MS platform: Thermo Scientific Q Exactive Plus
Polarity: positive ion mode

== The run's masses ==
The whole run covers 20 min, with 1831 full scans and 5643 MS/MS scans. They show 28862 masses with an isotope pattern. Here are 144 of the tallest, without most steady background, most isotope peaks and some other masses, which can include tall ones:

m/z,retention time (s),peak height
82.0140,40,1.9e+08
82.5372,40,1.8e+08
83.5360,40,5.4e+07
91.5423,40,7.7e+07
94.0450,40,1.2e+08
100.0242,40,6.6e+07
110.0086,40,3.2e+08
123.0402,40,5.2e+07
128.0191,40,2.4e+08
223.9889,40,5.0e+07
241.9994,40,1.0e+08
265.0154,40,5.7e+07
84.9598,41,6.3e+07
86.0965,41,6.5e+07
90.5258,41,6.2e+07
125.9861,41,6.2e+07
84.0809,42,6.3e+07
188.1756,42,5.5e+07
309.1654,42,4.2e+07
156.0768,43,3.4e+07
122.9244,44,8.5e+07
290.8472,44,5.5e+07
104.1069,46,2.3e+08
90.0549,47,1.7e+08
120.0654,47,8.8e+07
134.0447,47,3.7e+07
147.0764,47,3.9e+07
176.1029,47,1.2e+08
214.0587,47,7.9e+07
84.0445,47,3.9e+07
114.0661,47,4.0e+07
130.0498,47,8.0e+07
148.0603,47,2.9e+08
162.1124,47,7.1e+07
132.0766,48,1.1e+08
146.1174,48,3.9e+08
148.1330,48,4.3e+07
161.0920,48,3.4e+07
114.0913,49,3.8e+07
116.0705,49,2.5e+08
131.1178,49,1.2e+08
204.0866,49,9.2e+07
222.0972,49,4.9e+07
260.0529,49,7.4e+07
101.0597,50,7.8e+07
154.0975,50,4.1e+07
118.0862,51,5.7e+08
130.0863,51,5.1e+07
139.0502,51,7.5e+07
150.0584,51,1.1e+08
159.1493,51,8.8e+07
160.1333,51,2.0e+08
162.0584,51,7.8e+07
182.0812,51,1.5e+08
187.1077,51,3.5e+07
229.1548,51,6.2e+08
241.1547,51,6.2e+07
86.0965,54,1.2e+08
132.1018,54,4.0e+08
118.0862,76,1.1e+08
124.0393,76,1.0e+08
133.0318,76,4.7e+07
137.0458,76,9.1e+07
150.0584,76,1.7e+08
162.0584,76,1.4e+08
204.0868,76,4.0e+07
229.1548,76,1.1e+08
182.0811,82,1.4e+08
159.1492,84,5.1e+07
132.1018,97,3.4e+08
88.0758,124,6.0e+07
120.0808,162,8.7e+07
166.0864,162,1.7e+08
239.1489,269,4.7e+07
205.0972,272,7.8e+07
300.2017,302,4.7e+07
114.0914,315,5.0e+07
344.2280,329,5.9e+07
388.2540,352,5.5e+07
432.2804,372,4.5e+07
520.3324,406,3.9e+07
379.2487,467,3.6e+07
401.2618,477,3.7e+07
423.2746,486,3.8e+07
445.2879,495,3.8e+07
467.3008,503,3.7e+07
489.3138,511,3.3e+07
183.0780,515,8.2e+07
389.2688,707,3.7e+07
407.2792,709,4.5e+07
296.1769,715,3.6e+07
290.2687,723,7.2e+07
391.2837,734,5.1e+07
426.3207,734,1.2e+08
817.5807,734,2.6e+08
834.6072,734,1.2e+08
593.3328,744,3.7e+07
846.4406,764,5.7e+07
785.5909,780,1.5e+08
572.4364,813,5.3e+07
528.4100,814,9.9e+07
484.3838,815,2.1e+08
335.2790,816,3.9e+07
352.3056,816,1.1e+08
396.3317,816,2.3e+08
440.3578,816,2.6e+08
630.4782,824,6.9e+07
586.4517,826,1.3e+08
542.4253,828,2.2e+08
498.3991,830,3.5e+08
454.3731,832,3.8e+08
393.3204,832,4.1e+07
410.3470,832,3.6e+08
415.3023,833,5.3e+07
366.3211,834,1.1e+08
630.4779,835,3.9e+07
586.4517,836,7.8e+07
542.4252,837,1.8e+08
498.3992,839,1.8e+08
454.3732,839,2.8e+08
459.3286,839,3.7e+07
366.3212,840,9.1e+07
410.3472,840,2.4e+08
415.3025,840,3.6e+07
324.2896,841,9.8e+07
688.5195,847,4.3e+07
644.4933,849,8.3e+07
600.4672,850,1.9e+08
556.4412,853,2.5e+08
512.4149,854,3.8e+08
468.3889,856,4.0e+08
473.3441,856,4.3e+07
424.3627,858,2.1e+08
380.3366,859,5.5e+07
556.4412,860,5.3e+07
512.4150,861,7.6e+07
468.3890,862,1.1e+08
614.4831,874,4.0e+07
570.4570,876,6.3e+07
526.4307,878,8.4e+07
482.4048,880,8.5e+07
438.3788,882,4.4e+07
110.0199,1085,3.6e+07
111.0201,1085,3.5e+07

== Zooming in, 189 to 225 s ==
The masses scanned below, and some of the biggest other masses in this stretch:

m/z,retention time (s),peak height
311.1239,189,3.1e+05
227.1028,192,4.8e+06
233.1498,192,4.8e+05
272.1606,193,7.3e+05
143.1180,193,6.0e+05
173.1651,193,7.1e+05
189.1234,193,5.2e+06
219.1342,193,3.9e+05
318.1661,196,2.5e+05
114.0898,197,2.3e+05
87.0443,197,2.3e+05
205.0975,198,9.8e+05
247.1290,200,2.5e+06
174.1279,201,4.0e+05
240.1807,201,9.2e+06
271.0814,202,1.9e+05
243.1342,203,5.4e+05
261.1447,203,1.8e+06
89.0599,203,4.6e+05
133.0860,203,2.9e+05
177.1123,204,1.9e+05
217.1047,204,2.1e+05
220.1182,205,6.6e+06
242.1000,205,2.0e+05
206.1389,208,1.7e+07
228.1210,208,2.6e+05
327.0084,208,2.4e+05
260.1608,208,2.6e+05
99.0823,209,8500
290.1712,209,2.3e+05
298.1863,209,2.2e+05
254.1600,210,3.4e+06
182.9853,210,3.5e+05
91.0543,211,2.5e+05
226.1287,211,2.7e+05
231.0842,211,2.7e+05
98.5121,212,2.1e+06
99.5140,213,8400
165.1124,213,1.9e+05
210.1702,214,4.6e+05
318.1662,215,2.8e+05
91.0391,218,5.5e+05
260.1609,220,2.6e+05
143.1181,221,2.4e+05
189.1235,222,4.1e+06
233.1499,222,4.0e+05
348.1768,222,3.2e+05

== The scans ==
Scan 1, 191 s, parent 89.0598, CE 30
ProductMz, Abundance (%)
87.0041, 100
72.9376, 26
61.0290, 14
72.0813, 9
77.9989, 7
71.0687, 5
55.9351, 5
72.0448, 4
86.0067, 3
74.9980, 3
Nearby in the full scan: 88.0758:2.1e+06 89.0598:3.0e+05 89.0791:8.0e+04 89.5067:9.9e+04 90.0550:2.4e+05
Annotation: Ion formula C4H9O2+; adduct and structure open. This scan alone may not settle the call. Much of the strong signal is not assigned to this ion. The spectrum may be mixed.

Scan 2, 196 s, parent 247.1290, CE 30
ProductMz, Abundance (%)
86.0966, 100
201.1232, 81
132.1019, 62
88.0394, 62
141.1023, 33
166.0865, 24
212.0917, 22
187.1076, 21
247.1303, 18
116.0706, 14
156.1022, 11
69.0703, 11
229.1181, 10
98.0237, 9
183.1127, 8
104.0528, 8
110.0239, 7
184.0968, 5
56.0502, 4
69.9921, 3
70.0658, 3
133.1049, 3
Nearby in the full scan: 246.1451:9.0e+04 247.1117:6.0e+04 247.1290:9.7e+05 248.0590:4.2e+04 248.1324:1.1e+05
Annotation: Level 2: aspartylleucine | C10H18N2O5 | [M+H]+ | CC(C)CC(NC(=O)C(N)CC(=O)O)C(=O)O Regioisomers cannot be ruled out by MS2. Class: Organic acids and derivatives / Carboxylic acids and derivatives.
Annotated peaks:
- 247.1303 precursor
- 229.1181 C10H17N2O4+
- 212.0917 C10H14NO4+
- 201.1232 C9H17N2O3+
- 187.1076 C8H15N2O3+
- 184.0968 C9H14NO3+
- 183.1127 C9H15N2O2+
- 166.0865 C9H12NO2+
- 156.1022 C8H14NO2+
- 141.1023 C7H13N2O+
- 132.1019 C6H14NO2+
- 116.0706 C5H10NO2+
- 110.0239 C5H4NO2+
- 98.0237 C4H4NO2+
- 88.0394 C3H6NO2+
- 86.0966 C5H12N+
- 70.0658 C4H8N+
- 69.0703 C5H9+
- 56.0502 C3H6N+

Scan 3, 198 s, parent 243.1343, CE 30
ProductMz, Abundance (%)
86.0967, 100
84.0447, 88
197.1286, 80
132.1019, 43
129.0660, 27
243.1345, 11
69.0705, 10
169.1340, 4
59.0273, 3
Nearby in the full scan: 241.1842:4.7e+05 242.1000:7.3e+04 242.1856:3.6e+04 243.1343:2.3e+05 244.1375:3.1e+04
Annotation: Ion formula C11H19N2O4+; adduct and structure open. Confidence 1.00. Class: Carboxylic acids and derivatives.
Annotated peaks:
- 243.1345 precursor
- 197.1286 C10H17N2O2+
- 132.1019 C6H14NO2+
- 129.0660 C5H9N2O2+
- 86.0967 C5H12N+
- 84.0447 C4H6NO+
- 69.0705 C5H9+

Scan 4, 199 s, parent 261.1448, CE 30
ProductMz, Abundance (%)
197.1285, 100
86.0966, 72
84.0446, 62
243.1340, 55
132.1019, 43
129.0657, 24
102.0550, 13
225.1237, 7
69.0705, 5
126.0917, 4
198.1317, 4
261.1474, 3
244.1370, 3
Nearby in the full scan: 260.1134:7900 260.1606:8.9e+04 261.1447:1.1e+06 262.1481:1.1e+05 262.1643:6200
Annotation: C11H21N2O5+; most likely C11H20N2O5 as [M+H]+. No structure assigned. Confidence 0.98. Class: Carboxylic acids and derivatives.
Annotated peaks:
- 261.1474 precursor
- 243.1340 C11H19N2O4+
- 225.1237 C11H17N2O3+
- 197.1285 C10H17N2O2+
- 132.1019 C6H14NO2+
- 129.0657 C5H9N2O2+
- 126.0917 C7H12NO+
- 102.0550 C4H8NO2+
- 86.0966 C5H12N+
- 84.0446 C4H6NO+
- 69.0705 C5H9+
Structure candidates for C11H20N2O5 [M+H]+, most likely first:
- glutamylisoleucine, CCC(C)C(NC(=O)C(N)CCC(=O)O)C(=O)O (43%)
- Glu-Leu, CC(C)CC(NC(=O)C(N)CCC(=O)O)C(=O)O (3%)
- gamma-Glu-Ile, CCC(C)C(NC(=O)CCC(N)C(=O)O)C(=O)O (3%)
- other (51%)

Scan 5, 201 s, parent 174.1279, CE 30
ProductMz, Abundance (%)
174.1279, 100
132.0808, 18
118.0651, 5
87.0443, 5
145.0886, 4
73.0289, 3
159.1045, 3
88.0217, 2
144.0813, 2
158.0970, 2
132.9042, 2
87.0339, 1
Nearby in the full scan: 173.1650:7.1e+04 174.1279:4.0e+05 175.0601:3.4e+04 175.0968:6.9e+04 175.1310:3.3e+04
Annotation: Tentatively 2,2,4-Trimethyl-1,2-dihydroquinoline, CC1=CC(C)(C)Nc2ccccc21 (C12H15N, [M+H]+). Confidence 0.64. Class: Quinolines and derivatives.
Annotated peaks:
- 174.1279 precursor
- 159.1045 C11H13N+•
- 158.0970 C11H12N+
- 145.0886 C10H11N+•
- 144.0813 C10H10N+
- 132.0808 C9H10N+
- 118.0651 C8H8N+
Structure candidates for C12H15N [M+H]+, most likely first:
- 2,2,4-Trimethyl-1,2-dihydroquinoline, CC1=CC(C)(C)Nc2ccccc21 (64%)
- other (36%)

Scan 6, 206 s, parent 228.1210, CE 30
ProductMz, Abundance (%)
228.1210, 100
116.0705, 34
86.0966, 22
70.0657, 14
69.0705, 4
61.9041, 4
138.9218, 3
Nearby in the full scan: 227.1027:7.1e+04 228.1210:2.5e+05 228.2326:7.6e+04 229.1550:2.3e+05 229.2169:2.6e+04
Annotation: Likely Dexpanthenol, CC(C)(CO)C(O)C(=O)NCCCO (C9H19NO4, [M+Na]+). Confidence 0.79. Class: Fatty Acyls. Another ion of the same compound would help confirm this.
Annotated peaks:
- 228.1210 precursor
- 116.0705 C5H10NO2+
- 86.0966 C5H12N+
- 70.0657 C4H8N+
- 69.0705 C5H9+

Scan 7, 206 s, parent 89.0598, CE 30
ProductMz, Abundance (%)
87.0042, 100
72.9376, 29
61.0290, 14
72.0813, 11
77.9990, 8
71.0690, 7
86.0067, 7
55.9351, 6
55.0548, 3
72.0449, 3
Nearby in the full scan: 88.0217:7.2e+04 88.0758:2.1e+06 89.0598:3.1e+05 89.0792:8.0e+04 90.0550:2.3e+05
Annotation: Ion formula C4H9O2+; adduct and structure open. This scan alone may not settle the call. Much of the strong signal is not assigned to this ion.

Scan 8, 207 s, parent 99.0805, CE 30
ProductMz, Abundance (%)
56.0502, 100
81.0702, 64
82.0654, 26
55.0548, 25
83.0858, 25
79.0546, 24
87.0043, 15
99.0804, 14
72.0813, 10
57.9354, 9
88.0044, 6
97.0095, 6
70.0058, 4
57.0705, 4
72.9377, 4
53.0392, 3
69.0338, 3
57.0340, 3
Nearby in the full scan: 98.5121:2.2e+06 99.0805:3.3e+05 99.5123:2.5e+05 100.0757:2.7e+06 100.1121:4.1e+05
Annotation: Ion formula C6H11O+; adduct and structure open. The spectrum may be mixed.

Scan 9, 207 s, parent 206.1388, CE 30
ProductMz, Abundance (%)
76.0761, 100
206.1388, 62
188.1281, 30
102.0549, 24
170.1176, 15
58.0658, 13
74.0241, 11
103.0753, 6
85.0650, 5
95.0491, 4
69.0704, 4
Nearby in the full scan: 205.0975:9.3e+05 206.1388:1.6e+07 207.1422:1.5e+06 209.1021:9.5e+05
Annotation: Comes out with scan 6, and the two masses fit one molecule, C9H19NO4, as [M+Na]+ there and [M+H]+ here. Dexpanthenol, C9H19NO4, [M+H]+, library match (level 2). SMILES CC(C)(CO)C(O)C(=O)NCCCO. Belongs to Lipids and lipid-like molecules > Fatty Acyls.
Annotated peaks:
- 206.1388 precursor
- 188.1281 C9H18NO3+
- 170.1176 C9H16NO2+
- 103.0753 C5H11O2+ (*C(O)C(C)(C)CO)
- 102.0549 C4H8NO2+ (*C(=O)NCCCO)
- 95.0491 C6H7O+
- 85.0650 C5H9O+
- 76.0761 C3H10NO+
- 74.0241 C2H4NO2+
- 69.0704 C5H9+
- 58.0658 C3H8N+

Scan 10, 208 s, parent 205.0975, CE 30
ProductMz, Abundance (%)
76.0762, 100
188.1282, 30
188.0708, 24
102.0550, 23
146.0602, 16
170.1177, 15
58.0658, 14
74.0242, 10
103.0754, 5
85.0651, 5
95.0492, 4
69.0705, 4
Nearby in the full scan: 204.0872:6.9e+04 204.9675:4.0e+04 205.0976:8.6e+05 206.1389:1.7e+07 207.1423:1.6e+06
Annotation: C11H13N2O2+; most likely C11H12N2O2 as [M+H]+. No structure assigned.

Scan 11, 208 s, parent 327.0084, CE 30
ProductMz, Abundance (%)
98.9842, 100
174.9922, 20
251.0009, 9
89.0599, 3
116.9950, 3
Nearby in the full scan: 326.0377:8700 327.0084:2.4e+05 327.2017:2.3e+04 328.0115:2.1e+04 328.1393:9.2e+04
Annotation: Best ion formula, uncertain: C9H19Cl3O4P+. Confidence 0.80.
Structure candidates for C9H18Cl3O4P [M+H]+, most likely first:
- Tris(2-chloropropyl) phosphate, CC(Cl)COP(=O)(OCC(C)Cl)OCC(C)Cl (19%)
- Tris(1-chloro-2-propyl)phosphate, CC(CCl)OP(=O)(OC(C)CCl)OC(C)CCl (17%)
- bis(1-chloropropan-2-yl) 2-chloropropyl phosphate, CC(Cl)COP(=O)(OC(C)CCl)OC(C)CCl (6%)
- 1-chloropropan-2-yl bis(2-chloropropyl) phosphate, CC(Cl)COP(=O)(OCC(C)Cl)OC(C)CCl (4%)
- Tris(3-chloropropyl) phosphate, O=P(OCCCCl)(OCCCCl)OCCCCl (4%)
- other (50%)

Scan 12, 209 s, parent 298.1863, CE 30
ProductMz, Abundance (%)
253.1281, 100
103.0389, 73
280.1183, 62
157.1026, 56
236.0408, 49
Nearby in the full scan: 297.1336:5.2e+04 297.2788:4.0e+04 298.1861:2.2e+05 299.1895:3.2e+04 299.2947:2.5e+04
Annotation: C12H28NO7+; most likely C12H24O7 as [M+NH4]+. No structure assigned. This scan alone may not settle the call. Confidence 0.91.
Annotated peaks:
- 253.1281 C10H21O7+
- 103.0389 C4H7O3+
Structure candidates for C12H24O7 [M+NH4]+, most likely first:
- CCOC(=O)COCCOCCOCCOCCO (43%)
- other (57%)

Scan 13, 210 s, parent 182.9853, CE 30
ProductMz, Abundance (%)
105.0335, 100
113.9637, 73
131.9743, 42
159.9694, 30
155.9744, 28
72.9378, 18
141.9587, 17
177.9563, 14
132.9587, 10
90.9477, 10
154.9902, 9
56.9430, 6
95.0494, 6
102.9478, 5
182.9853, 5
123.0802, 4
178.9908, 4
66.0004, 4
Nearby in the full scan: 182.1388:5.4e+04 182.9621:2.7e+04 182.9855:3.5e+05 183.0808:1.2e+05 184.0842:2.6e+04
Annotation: Reads as inorganic or metal-containing ion. Confidence 0.80.

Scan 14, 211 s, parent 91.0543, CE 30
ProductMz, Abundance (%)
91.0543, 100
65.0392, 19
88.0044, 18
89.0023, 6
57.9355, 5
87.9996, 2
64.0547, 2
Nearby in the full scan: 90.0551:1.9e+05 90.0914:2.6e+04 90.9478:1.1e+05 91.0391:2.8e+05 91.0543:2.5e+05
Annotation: Best ion formula, uncertain: C7H7+. This scan alone may not settle the call. The spectrum may be mixed.

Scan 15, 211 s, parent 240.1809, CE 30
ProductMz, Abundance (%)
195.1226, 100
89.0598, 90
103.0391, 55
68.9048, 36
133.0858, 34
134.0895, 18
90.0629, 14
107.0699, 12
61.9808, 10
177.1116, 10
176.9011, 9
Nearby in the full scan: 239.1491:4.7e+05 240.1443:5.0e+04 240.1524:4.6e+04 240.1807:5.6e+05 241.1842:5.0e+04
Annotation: Tentatively 3,6,9,12-Tetraoxatetradecan-1-ol, CCOCCOCCOCCOCCO (C10H22O5, [M+NH4]+). Confidence 0.70. Class: Organooxygen compounds.
Annotated peaks:
- 195.1226 C8H19O5+
- 177.1116 C8H17O4+
- 107.0699 C4H11O3+
- 103.0391 C4H7O3+
- 89.0598 C4H9O2+
Structure candidates for C10H22O5 [M+NH4]+, most likely first:
- 3,6,9,12-Tetraoxatetradecan-1-ol, CCOCCOCCOCCOCCO (70%)
- other (30%)

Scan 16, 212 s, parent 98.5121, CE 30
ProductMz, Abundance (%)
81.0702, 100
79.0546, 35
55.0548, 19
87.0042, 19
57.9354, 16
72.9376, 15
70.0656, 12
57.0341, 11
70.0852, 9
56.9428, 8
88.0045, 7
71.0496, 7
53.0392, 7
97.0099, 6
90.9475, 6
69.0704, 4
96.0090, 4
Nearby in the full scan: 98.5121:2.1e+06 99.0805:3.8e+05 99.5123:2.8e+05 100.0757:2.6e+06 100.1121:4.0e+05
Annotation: No confident match or formula.

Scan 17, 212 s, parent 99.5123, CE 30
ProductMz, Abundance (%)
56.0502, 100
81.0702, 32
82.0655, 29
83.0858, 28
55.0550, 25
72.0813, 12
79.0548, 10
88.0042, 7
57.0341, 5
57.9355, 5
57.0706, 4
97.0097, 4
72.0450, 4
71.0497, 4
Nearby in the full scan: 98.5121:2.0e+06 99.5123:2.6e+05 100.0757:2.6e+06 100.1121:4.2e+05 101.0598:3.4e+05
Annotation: Not annotated. The spectrum may be mixed.

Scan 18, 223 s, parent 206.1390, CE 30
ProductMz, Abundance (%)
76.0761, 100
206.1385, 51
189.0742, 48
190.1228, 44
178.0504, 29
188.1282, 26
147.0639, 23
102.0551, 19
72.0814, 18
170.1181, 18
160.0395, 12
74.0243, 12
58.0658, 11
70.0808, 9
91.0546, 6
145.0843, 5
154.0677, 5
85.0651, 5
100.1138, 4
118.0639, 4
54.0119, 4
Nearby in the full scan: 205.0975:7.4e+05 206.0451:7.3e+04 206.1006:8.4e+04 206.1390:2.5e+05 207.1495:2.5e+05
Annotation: This mass peaks at the same time as that of scan 6, and the two masses fit one molecule, C9H19NO4, as [M+Na]+ there and [M+H]+ here. Tentatively Dexpanthenol, CC(C)(CO)C(O)C(=O)NCCCO (C9H19NO4, [M+H]+). Confidence 0.67.
Annotated peaks:
- 206.1385 precursor
- 188.1282 C9H18NO3+
- 170.1181 C9H16NO2+
- 102.0551 C4H8NO2+
- 91.0546 C7H7+
- 85.0651 C5H9O+
- 76.0761 C3H10NO+
- 74.0243 C2H4NO2+
- 72.0814 C4H10N+
- 58.0658 C3H8N+
Structure candidates for C9H19NO4 [M+H]+, most likely first:
- Dexpanthenol, CC(C)(CO)C(O)C(=O)NCCCO (67%)
- other (33%)

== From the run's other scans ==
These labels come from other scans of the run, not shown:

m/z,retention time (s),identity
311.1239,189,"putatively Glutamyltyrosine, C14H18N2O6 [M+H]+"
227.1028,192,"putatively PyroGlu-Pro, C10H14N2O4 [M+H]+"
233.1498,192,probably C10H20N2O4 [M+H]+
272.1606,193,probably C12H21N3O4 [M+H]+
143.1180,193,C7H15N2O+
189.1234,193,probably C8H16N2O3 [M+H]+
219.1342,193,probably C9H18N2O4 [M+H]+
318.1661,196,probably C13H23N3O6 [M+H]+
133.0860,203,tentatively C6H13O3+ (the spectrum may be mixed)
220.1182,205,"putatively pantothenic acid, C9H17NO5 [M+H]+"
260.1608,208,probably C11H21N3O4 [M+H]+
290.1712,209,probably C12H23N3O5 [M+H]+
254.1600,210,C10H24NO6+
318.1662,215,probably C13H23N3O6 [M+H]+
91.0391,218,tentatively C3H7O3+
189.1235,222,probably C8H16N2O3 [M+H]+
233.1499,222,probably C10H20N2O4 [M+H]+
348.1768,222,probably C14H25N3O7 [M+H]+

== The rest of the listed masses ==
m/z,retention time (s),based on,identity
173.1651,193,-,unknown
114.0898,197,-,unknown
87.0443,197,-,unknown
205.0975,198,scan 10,probably C11H12N2O2 [M+H]+
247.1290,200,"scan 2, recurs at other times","putatively aspartylleucine or an isomer, C10H18N2O5 [M+H]+ (perhaps background, or a peak's tail)"
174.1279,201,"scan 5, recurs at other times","tentatively 2,2,4-Trimethyl-1,2-dihydroquinoline, C12H15N [M+H]+, usually a lab contaminant (perhaps background, or a peak's tail)"
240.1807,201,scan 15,"tentatively 3,6,9,12-Tetraoxatetradecan-1-ol, C10H22O5 [M+NH4]+, usually a lab contaminant"
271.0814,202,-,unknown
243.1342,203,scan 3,C11H19N2O4+
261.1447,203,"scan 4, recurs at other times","probably C11H20N2O5 [M+H]+ (perhaps background, or a peak's tail)"
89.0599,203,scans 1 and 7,probably C4H9O2+ (the spectrum may be mixed)
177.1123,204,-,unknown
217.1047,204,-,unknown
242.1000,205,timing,probably [M+Na]+ of the molecule that gives 220.1182 (putatively pantothenic acid)
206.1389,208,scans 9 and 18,"putatively Dexpanthenol, C9H19NO4 [M+H]+"
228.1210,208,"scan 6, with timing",probably [M+Na]+ of the molecule that gives 206.1389 (putatively Dexpanthenol)
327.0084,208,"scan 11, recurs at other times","tentatively C9H19Cl3O4P+ (perhaps background, or a peak's tail)"
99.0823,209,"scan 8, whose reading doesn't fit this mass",unknown
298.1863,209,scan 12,probably C12H24O7 [M+NH4]+
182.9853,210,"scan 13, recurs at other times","probably an inorganic or metal-containing ion (perhaps background, or a peak's tail)"
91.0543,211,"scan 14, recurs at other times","tentatively C7H7+ (the spectrum may be mixed) (perhaps background, or a peak's tail)"
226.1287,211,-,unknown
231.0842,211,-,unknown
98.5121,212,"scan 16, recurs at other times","unknown (perhaps background, or a peak's tail)"
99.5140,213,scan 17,unknown
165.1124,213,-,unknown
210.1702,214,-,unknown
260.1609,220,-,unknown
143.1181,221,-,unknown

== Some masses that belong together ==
- At 205 s, 2 masses probably come from one molecule, putatively pantothenic acid (C9H17NO5): 220.1182 [M+H]+ and 242.1000 [M+Na]+.
- At 208 s, 2 masses probably come from one molecule, putatively Dexpanthenol (C9H19NO4): 206.1389 [M+H]+ and 228.1210 [M+Na]+.